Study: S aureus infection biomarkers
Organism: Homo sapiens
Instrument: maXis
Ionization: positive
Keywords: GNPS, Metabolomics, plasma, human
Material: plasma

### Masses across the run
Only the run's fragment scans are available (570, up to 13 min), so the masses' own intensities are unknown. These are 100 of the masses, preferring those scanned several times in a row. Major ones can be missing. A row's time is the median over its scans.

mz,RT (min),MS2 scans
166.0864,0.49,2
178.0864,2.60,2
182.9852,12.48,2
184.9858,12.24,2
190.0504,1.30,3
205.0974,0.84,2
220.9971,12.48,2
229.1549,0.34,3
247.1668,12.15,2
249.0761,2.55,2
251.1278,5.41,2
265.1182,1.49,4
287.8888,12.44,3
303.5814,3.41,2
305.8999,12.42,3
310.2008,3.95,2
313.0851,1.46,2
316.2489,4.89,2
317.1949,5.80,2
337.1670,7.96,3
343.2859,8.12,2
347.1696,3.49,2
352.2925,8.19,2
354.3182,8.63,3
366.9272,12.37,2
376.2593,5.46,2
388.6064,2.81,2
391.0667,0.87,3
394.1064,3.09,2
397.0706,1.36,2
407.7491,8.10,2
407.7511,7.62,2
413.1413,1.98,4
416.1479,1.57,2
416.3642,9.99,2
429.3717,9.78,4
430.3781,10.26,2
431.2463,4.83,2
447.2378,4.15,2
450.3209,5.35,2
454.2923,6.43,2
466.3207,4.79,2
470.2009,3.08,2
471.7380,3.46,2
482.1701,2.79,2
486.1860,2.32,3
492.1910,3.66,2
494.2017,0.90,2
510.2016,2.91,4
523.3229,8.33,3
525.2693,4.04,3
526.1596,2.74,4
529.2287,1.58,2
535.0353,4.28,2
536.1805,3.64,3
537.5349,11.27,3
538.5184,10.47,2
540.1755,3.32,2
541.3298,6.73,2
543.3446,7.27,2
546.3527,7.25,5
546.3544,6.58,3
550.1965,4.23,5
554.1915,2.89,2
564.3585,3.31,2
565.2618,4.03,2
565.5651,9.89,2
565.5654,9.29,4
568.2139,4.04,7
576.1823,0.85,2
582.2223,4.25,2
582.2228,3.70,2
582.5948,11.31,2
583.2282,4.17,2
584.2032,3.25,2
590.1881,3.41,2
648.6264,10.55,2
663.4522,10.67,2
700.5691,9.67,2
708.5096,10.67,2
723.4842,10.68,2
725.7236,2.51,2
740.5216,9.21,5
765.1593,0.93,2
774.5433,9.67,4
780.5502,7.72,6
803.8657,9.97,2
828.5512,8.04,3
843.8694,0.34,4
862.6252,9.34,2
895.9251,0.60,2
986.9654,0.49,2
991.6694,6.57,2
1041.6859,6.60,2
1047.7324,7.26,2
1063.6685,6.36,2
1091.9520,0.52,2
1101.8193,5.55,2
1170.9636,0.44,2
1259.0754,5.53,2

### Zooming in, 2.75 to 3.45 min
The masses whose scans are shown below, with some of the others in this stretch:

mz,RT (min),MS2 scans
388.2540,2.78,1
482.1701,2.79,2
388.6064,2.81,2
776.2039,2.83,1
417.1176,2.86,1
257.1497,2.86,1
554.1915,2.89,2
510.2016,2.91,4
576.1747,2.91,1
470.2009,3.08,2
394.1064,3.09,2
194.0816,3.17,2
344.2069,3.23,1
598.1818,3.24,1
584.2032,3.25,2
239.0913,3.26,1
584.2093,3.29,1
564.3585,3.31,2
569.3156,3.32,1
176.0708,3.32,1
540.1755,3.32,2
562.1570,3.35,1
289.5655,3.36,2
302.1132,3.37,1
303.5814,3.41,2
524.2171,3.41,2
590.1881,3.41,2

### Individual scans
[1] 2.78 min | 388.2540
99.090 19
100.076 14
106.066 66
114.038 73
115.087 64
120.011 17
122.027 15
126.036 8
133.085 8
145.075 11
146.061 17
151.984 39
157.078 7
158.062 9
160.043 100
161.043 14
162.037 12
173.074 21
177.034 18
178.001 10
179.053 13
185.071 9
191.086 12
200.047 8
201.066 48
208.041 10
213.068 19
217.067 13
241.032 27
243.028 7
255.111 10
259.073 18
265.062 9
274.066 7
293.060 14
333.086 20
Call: The ion is C16H38NO9+. This scan alone may not settle the call. Much of the strong signal is not assigned to this ion.

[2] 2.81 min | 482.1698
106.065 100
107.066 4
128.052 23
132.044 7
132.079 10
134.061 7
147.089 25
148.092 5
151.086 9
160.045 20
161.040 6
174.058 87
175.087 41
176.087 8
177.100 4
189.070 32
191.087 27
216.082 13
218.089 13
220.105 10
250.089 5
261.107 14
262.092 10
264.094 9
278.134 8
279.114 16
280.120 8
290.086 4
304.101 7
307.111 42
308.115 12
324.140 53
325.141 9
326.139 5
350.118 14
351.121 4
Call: C20H28N5O7S+; most likely C20H27N5O7S as [M+H]+. No structure assigned.
Annotated peaks:
  106.065 C7H8N+
  128.052 C6H10NS+
  132.044 C8H6NO+
  151.086 C8H11N2O+
  174.058 C7H12NO2S+
  175.087 C10H11N2O+
  191.087 C15H11+
  216.082 C4H14N3O7+
  218.089 C6H12N5O4+
  220.105 C6H14N5O4+
  250.089 C13H16NO2S+
  264.094 C7H14N5O6+
  278.134 C10H20N3O6+
  304.101 C16H18NO3S+
  307.111 C15H19N2O3S+
  350.118 C16H20N3O4S+

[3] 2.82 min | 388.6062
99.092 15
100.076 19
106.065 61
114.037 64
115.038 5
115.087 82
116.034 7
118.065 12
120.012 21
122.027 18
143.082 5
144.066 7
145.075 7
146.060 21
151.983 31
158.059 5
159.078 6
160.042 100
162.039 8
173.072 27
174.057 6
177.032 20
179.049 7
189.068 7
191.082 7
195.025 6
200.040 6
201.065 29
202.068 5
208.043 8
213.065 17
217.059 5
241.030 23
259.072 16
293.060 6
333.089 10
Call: By mass alone: 144.066 C6H10NO3+, 118.065 C8H8N+, 116.034 C4H6NO3+, 115.087 C5H11N2O+, 106.065 C7H8N+, 100.076 C5H10NO+, 99.092 C5H11N2+.

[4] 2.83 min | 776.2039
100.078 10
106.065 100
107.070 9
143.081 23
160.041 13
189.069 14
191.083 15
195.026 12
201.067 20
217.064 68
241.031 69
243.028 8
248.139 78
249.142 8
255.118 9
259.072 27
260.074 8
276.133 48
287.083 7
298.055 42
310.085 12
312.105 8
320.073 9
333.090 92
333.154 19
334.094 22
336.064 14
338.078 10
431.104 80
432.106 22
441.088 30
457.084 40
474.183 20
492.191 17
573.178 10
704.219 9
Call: By mass alone: 143.081 C6H11N2O2+, 106.065 C7H8N+.

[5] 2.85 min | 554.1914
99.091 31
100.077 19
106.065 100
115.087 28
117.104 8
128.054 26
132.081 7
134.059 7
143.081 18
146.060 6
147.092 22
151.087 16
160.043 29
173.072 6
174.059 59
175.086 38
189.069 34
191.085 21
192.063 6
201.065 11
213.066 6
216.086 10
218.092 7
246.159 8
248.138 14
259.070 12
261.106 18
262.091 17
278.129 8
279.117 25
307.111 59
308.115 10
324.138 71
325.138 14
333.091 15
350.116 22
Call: By mass alone: 143.081 C6H11N2O2+, 132.081 C9H10N+, 115.087 C5H11N2O+, 106.065 C7H8N+, 99.091 C5H11N2+.

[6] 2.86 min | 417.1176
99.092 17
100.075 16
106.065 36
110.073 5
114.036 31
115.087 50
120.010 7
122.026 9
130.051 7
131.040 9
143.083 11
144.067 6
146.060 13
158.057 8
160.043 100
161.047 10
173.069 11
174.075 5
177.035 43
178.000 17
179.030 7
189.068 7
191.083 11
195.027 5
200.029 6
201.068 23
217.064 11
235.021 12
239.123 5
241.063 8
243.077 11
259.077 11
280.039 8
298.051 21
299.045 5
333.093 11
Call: By mass alone: 115.087 C5H11N2O+, 106.065 C7H8N+, 99.092 C5H11N2+.

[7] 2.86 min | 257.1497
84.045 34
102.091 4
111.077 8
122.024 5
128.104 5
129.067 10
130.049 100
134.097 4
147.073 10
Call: C12H21N2O4+; most likely C12H20N2O4 as [M+H]+. No structure assigned. Likely class: Carboxylic acids and derivatives.
Annotated peaks:
  84.045 C4H6NO+
  102.091 C5H12NO+
  122.024 C6H4NO2+
  130.049 C5H8NO3+
  134.097 C9H12N+
Chance of each structure for C12H20N2O4 [M+H]+:
  N(2)-[(2E)-3-methylhex-2-enoyl]-glutamine, CCCC(C)=CC(=O)NC(CCC(N)=O)C(=O)O (17%)
  5-amino-2-(hept-2-enoylamino)-5-oxopentanoic acid, CCCCC=CC(=O)NC(CCC(N)=O)C(=O)O (in silico) (6%)
  other (77%)

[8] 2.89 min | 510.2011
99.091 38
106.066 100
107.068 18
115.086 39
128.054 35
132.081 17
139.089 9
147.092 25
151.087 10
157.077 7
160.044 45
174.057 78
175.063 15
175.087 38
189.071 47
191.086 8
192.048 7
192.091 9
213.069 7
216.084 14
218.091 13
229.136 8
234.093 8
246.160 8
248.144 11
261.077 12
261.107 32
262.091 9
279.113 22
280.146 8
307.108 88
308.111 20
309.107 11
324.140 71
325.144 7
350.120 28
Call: Reads as calcium adduct ion (CaC18H38N4O8S+).

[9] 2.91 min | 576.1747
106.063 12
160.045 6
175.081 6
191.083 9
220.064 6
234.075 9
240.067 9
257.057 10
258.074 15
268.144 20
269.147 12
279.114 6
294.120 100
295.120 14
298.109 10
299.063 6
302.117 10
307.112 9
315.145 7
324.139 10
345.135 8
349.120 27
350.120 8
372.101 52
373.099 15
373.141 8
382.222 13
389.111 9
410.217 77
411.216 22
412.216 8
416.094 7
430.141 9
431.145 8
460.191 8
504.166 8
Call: Losses from the precursor: C8H13NO5 to 373.099.

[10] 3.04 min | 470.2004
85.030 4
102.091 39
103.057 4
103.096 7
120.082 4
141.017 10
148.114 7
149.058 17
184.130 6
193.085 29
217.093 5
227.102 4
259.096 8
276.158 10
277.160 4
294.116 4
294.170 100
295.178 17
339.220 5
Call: Tentative composition C22H32NO10+.
Annotated peaks:
  102.091 C5H12NO+
  193.085 C11H13O3+
  259.096 C15H15O4+
  276.158 C16H22NO3+
  294.170 C16H24NO4+
  295.178 C16H25NO4+•

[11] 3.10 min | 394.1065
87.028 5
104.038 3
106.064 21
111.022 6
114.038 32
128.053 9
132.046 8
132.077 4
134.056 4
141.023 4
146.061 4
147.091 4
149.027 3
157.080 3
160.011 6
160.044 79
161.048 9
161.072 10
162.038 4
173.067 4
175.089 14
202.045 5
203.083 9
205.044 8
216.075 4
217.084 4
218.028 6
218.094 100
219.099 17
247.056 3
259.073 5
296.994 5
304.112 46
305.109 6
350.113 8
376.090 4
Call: C17H20N3O6S+; most likely C17H19N3O6S as [M+H]+. No structure assigned. Likely class: Carboxylic acids and derivatives.
Annotated peaks:
  106.064 C7H8N+
  114.038 C5H8NS+
  128.053 C6H10NS+
  132.077 C4H10N3O2+
  141.023 C3H9O4S+
  146.061 C9H8NO+
  147.091 C9H11N2+
  161.072 C9H9N2O+
  162.038 C9H8NS+
  175.089 C7H15N2OS+
  203.083 C11H11N2O2+
  205.044 C10H9N2OS+
  218.028 C11H8NO2S+
  259.073 C13H11N2O4+
  304.112 C15H18N3O2S+ loss of C2H2O4

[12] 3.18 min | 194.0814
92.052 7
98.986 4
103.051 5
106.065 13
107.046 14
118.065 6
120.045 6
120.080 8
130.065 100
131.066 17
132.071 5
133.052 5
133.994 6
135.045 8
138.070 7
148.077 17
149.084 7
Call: Tentative composition C10H12NO3+. Another ion of the same compound would help confirm this.
Annotated peaks:
  106.065 C7H8N+ loss of C3H4O3
  118.065 C8H8N+ loss of C2H4O3
  120.045 C7H6NO+ loss of C3H6O2
  130.065 C9H8N+ loss of CH2O2 + H2O
  135.045 C8H7O2+ loss of C2H5NO

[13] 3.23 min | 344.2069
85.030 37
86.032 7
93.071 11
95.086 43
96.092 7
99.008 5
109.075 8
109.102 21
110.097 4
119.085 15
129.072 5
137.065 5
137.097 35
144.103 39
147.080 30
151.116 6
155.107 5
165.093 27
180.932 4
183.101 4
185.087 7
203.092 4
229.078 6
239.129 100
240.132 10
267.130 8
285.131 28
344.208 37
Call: Likely the lipid CAR 10:2;O2 (C17H29NO6, [M+H]+).
Annotated peaks:
  93.071 C7H9+
  95.086 C7H11+
  99.008 C4H3O3+
  110.097 C7H12N+
  119.085 C9H11+
  137.097 C9H13O+
  144.103 C7H14NO2+
  147.080 C10H11O+
  155.107 C9H15O2+
  183.101 C10H15O3+
  239.129 C13H19O4+
  344.208 precursor

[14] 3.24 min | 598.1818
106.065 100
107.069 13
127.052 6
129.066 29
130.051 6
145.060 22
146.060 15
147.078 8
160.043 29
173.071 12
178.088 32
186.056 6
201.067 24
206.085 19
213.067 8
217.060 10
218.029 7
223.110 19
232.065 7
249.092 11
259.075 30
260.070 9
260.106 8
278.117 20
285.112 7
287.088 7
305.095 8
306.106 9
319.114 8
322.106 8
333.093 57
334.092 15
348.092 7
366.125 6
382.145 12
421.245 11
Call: By mass alone: 145.060 C5H9N2O3+, 129.066 C5H9N2O2+, 106.065 C7H8N+.

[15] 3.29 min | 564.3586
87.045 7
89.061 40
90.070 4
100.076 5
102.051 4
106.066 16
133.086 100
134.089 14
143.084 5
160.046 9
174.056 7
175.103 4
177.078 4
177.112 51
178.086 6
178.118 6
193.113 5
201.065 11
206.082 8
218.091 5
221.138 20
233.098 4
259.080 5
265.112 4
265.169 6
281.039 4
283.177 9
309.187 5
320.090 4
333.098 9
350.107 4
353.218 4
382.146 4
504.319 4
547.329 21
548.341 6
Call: [M+NH4]+ of C24H50O13, probably dodecaethylene glycol, OCCOCCOCCOCCOCCOCCOCCOCCOCCOCCOCCOCCO. Likely class: Organooxygen compounds.
Annotated peaks:
  87.045 C4H7O2+
  133.086 C6H13O3+ (piece *CCOCCOCCO)
  177.112 C8H17O4+ (piece *CCOCCOCCOCCO)
  178.086 C10H12NO2+
  206.082 C11H12NO3+
  221.138 C10H21O5+ (piece *CCOCCOCCOCCOCCO)
  259.080 C11H15O7+
  283.177 C12H27O7+ (piece *OCCOCCOCCOCCOCCOCCO)
Chance of each structure for C24H50O13 [M+NH4]+:
  dodecaethylene glycol, OCCOCCOCCOCCOCCOCCOCCOCCOCCOCCOCCOCCO (81%)
  OCCOCCOCCOCCOCCOCCCCOCCOCCOCCOCCOCCOO (5%)
  COC(COCCOCCOCCOCCOCCOCCOCCOCCOCCOCCO)OC (4%)
  other (10%)

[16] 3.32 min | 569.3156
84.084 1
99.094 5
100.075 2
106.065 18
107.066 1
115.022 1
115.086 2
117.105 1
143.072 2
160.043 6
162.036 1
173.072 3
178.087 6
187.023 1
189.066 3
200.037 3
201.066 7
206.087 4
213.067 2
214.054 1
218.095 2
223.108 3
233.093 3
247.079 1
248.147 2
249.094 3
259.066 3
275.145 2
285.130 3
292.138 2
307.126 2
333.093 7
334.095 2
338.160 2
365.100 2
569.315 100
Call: Appears at about the same time as scan 15, and together they fit one molecule, C24H50O13, as [M+NH4]+ there and [M+Na]+ here. So this ion is probably C24H50NaO13+.

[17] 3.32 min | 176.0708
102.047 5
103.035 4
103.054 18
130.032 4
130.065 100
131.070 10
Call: [M+H]+ of C10H9NO2, probably Indole-3-acetic acid, O=C(O)Cc1c[nH]c2ccccc12. Likely class: Indoles and derivatives.
Annotated peaks:
  103.054 C8H7+ loss of C2H3NO2
  130.065 C9H8N+ indolylmethyl (quinolinium)
Chance of each structure for C10H9NO2 [M+H]+:
  Indole-3-acetic acid, O=C(O)Cc1c[nH]c2ccccc12 (71%)
  other (29%)

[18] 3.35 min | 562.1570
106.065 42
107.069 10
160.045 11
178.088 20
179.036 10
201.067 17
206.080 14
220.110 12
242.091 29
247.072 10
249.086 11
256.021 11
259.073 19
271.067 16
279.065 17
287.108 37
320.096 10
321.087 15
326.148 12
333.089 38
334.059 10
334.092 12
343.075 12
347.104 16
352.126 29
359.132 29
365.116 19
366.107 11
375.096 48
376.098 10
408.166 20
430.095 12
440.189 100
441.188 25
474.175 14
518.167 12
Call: Losses from the precursor: CO2 to 518.167. By mass alone: 106.065 C7H8N+.

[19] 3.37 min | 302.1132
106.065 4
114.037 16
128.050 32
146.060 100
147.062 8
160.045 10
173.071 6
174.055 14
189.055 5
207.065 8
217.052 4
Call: C15H16N3O4+; most likely C15H15N3O4 as [M+H]+. No structure assigned.
Annotated peaks:
  106.065 C7H8N+
  128.050 C9H6N+
  146.060 C9H8NO+
  173.071 C10H9N2O+
  174.055 C10H8NO2+
  189.055 C11H9O3+
  207.065 C11H11O4+ loss of C4H5N3
Chance of each structure for C15H15N3O4 [M+H]+:
  5-amino-5-oxo-2-(quinoline-2-carbonylamino)pentanoic acid, NC(=O)CCC(NC(=O)c1ccc2ccccc2n1)C(=O)O (in silico) (19%)
  other (81%)

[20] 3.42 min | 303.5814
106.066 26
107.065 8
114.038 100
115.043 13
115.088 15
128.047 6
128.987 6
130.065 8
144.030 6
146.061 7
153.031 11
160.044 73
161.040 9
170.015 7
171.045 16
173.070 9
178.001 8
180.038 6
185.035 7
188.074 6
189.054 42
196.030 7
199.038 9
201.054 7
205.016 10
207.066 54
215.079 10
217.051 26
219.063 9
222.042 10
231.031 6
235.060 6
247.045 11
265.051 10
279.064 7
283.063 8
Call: Not annotated.

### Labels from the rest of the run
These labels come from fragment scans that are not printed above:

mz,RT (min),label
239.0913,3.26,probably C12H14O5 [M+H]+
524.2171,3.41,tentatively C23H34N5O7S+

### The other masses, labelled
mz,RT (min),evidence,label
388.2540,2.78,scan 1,probably C16H38NO9+ (the spectrum may be mixed)
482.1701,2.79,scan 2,probably C20H27N5O7S [M+H]+
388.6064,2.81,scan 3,unlabelled
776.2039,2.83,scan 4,unlabelled
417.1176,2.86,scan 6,unlabelled
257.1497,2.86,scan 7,probably C12H20N2O4 [M+H]+
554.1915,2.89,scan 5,unlabelled
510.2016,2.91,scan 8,probably a calcium adduct ion
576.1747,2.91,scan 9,unlabelled
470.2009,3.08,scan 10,tentatively C22H32NO10+
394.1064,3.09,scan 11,probably C17H19N3O6S [M+H]+
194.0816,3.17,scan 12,tentatively C10H12NO3+
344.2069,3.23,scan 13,"likely CAR 10:2;O2, C17H29NO6 [M+H]+"
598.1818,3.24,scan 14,unlabelled
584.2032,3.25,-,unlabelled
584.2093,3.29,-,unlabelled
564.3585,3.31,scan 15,"likely dodecaethylene glycol, C24H50O13 [M+NH4]+, usually a lab contaminant"
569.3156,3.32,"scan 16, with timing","probably [M+Na]+ of the molecule that gives 564.3585 (likely dodecaethylene glycol), usually a lab contaminant"
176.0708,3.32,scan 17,"likely Indole-3-acetic acid, C10H9NO2 [M+H]+"
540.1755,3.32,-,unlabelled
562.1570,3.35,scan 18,unlabelled
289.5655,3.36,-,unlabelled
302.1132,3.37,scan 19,probably C15H15N3O4 [M+H]+
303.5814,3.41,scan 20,unlabelled
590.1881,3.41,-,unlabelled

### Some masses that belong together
- At 3.31 min, 2 masses probably come from one molecule, likely dodecaethylene glycol (C24H50O13), usually a lab contaminant: 564.3585 [M+NH4]+ and 569.3156 [M+Na]+.